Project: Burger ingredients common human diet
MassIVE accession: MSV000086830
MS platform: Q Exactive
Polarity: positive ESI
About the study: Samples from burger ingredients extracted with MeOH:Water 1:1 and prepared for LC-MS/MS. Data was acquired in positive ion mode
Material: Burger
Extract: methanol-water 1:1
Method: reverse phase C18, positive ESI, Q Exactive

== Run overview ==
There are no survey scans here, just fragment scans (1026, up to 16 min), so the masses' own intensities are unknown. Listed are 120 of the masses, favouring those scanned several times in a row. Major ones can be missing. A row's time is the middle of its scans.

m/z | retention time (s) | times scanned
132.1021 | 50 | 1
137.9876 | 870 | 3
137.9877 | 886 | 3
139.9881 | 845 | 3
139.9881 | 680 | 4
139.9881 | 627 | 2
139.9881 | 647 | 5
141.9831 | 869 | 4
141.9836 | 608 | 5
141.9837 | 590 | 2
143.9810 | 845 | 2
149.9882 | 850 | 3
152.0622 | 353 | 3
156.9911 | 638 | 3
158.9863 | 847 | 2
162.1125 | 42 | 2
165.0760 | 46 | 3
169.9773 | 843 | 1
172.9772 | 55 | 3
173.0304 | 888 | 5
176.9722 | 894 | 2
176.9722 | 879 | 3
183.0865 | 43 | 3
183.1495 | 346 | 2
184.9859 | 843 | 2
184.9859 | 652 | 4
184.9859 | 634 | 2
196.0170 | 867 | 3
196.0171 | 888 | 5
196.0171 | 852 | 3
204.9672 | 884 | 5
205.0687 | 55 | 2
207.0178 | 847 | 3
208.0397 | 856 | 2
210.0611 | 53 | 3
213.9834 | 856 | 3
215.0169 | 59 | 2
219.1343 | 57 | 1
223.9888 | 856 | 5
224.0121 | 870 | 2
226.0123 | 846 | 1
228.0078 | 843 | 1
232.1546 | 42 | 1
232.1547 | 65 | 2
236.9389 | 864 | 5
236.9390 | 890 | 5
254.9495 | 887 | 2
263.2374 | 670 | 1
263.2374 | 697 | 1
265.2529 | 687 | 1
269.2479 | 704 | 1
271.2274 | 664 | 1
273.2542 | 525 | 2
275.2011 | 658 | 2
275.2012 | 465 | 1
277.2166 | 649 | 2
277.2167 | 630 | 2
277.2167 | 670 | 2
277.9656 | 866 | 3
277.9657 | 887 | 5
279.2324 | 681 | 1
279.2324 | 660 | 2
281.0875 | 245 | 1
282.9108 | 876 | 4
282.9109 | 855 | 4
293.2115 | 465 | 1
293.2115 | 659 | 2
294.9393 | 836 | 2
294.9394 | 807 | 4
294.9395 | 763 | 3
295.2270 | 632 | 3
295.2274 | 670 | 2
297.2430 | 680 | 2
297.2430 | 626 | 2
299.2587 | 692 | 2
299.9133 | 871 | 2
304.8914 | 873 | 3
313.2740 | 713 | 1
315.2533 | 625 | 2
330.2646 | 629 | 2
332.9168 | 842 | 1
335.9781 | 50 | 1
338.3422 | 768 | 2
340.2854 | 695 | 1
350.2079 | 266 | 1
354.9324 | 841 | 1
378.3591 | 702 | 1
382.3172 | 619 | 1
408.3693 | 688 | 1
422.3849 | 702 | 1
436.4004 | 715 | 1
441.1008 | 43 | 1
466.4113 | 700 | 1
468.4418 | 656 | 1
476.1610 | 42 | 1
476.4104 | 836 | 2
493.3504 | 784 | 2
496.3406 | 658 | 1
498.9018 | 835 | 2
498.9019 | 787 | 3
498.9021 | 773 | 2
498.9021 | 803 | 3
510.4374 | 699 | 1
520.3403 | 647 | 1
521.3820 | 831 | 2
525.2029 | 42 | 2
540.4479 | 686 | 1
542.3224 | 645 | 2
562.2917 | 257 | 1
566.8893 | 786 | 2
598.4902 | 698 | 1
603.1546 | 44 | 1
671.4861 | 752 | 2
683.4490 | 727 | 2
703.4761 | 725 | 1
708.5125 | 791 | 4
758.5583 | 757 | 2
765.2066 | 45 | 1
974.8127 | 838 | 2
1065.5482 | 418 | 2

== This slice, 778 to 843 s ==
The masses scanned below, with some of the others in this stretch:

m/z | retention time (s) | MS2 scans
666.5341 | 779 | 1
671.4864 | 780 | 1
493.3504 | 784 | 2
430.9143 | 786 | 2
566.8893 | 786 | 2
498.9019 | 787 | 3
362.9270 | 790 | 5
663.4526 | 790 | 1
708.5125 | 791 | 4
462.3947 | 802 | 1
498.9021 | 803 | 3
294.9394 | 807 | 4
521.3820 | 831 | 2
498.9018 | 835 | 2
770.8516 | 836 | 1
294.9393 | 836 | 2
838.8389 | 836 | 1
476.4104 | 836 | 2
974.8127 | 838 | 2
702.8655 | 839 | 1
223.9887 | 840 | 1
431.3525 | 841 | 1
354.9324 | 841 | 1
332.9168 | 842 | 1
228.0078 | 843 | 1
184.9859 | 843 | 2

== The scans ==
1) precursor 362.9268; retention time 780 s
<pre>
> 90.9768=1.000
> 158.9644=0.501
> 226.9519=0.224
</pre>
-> Reads as salt cluster ion.

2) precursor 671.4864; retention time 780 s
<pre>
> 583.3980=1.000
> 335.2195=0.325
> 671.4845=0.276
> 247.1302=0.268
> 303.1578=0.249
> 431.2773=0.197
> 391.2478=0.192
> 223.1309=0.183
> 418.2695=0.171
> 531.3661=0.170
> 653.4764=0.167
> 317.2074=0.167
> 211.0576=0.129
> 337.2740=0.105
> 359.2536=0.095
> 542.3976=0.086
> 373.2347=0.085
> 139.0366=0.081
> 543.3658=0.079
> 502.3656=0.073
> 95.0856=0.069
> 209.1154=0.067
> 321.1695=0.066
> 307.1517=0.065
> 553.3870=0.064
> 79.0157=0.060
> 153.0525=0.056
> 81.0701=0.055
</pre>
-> Ion C39H68NaO7+, likely [M+Na]+ of C39H68O7; structure open.
Assigned peaks:
  79.0157: C3H4NaO+
  81.0701: C6H9+
  95.0856: C7H11+
  139.0366: C5H8NaO3+
  153.0525: C6H10NaO3+
  209.1154: C10H18NaO3+
  211.0576: C8H12NaO5+
  223.1309: C11H20NaO3+
  247.1302: C13H20NaO3+
  303.1578: C16H24NaO4+
  307.1517: C15H24NaO5+
  321.1695: C18H25O5+
  335.2195: C18H32NaO4+
  337.2740: C21H37O3+
  373.2347: C21H34NaO4+
  391.2478: C23H35O5+
  418.2695: C23H39NaO5+•
  431.2773: C24H40NaO5+
  531.3661: C30H52NaO6+
  543.3658: C31H52NaO6+
  553.3870: C33H54NaO5+
  583.3980: C34H56NaO6+
  653.4764: C39H66NaO6+
  671.4845: C39H68NaO7+ precursor

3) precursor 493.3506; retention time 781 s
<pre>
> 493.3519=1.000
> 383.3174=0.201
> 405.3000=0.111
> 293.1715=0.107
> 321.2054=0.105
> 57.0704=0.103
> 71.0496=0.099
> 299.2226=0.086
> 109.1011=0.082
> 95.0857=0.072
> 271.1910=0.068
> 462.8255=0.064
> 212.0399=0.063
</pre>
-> Ion C27H50NaO6+, likely [M+Na]+ of C27H50O6; structure open.
Assigned peaks:
  57.0704: C4H9+
  71.0496: C4H7O+
  95.0857: C7H11+
  109.1011: C8H13+
  271.1910: C15H27O4+
  299.2226: C17H31O4+
  405.3000: C25H41O4+
  493.3519: C27H50NaO6+ precursor

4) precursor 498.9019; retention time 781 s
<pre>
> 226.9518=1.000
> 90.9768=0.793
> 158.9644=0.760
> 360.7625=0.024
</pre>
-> Reads as salt cluster ion.

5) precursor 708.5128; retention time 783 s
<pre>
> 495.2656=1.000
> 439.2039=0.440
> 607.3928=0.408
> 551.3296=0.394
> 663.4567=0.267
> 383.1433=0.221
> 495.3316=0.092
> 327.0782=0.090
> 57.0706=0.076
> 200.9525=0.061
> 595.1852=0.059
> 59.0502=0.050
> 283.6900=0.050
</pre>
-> Ranked ion formulas (unconfirmed): C44H71NO4P+ 0.23. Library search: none.

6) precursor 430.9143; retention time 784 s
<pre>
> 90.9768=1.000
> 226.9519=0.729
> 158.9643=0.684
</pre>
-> Reads as salt cluster ion.

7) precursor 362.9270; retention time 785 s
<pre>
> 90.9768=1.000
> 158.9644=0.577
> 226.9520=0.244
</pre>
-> Reads as salt cluster ion.

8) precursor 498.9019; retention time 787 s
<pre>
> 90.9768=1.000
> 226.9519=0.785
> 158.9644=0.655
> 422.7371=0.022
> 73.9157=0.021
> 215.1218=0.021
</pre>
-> Reads as salt cluster ion.

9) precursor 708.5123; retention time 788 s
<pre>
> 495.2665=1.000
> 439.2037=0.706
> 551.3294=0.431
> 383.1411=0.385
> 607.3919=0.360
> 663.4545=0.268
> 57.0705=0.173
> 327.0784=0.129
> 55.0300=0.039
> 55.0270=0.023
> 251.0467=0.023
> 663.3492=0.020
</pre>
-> Precursor loses C2H7N to 663.4545. Ranked ion formulas (unconfirmed): C44H71NO4P+ 0.11. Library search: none.

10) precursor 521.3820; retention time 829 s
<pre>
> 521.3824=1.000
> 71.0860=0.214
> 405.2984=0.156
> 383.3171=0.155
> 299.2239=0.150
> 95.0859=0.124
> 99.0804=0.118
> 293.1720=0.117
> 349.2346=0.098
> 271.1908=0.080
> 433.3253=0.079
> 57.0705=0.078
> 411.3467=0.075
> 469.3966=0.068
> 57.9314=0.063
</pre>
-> Ion C29H54NaO6+, likely [M+Na]+ of C29H54O6; structure open.
Assigned peaks:
  57.0705: C4H9+
  71.0860: C5H11+
  95.0859: C7H11+
  99.0804: C6H11O+
  271.1908: C15H27O4+
  293.1720: C15H26NaO4+
  349.2346: C19H34NaO4+
  383.3171: C23H43O4+
  405.2984: C23H42NaO4+
  411.3467: C25H47O4+
  521.3824: C29H54NaO6+ precursor

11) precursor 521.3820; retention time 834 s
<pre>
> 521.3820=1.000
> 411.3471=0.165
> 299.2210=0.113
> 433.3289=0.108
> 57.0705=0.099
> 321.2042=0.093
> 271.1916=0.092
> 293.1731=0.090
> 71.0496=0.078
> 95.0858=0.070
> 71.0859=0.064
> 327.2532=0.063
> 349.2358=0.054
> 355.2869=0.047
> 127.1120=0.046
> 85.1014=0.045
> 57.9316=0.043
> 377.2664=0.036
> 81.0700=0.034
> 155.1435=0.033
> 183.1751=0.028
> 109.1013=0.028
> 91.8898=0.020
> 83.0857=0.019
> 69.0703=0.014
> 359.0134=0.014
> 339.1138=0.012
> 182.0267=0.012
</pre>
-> Ion C29H54NaO6+, likely [M+Na]+ of C29H54O6; structure open.
Assigned peaks:
  57.0705: C4H9+
  69.0703: C5H9+
  71.0496: C4H7O+
  71.0859: C5H11+
  81.0700: C6H9+
  83.0857: C6H11+
  85.1014: C6H13+
  95.0858: C7H11+
  109.1013: C8H13+
  127.1120: C8H15O+
  155.1435: C10H19O+
  183.1751: C12H23O+
  271.1916: C15H27O4+
  293.1731: C15H26NaO4+
  321.2042: C17H30NaO4+
  327.2532: C19H35O4+
  349.2358: C19H34NaO4+
  377.2664: C21H38NaO4+
  411.3471: C25H47O4+
  433.3289: C25H46NaO4+
  521.3820: C29H54NaO6+ precursor

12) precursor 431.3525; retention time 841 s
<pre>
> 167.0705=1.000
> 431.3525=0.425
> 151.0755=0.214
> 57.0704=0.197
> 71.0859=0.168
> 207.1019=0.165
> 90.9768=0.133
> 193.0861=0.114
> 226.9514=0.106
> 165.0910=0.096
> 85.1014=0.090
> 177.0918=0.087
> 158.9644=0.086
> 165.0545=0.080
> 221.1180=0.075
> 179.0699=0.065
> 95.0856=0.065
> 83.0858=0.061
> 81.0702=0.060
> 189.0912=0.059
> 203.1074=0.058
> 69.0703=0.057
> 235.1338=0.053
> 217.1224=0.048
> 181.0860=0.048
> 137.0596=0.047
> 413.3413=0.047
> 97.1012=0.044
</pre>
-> Ion formula C28H47O3+; adduct and structure open.
Assigned peaks:
  57.0704: C4H9+
  69.0703: C5H9+
  71.0859: C5H11+
  81.0702: C6H9+
  83.0858: C6H11+
  85.1014: C6H13+
  95.0856: C7H11+
  97.1012: C7H13+
  137.0596: C8H9O2+
  151.0755: C9H11O2+
  165.0545: C9H9O3+
  165.0910: C10H13O2+
  167.0705: C9H11O3+
  177.0918: C11H13O2+
  179.0699: C10H11O3+
  181.0860: C10H13O3+
  189.0912: C12H13O2+
  193.0861: C11H13O3+
  203.1074: C13H15O2+
  207.1019: C12H15O3+
  217.1224: C14H17O2+
  221.1180: C13H17O3+
  235.1338: C14H19O3+
  413.3413: C28H45O2+
  431.3525: C28H47O3+ precursor

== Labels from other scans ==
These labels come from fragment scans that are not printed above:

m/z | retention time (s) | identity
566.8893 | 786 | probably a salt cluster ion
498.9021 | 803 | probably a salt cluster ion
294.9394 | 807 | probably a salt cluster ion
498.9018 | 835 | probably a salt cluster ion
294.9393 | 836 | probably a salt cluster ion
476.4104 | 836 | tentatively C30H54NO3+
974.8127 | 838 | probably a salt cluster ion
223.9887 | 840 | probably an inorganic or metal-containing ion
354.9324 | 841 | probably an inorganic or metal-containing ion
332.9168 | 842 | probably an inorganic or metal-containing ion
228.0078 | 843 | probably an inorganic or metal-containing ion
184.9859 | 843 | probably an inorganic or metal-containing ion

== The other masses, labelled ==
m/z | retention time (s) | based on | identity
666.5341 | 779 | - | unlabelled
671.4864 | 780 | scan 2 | probably C39H68O7 [M+Na]+
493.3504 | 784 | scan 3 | probably C27H50O6 [M+Na]+
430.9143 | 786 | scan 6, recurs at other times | probably a salt cluster ion (perhaps background, or a peak's tail)
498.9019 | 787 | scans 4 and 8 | probably a salt cluster ion
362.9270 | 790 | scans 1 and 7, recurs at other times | probably a salt cluster ion (perhaps background, or a peak's tail)
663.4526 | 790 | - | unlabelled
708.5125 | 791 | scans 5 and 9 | unlabelled
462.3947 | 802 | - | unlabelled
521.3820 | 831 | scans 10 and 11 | probably C29H54O6 [M+Na]+
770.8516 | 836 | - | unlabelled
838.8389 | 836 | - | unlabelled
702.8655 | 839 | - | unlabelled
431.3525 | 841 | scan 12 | C28H47O3+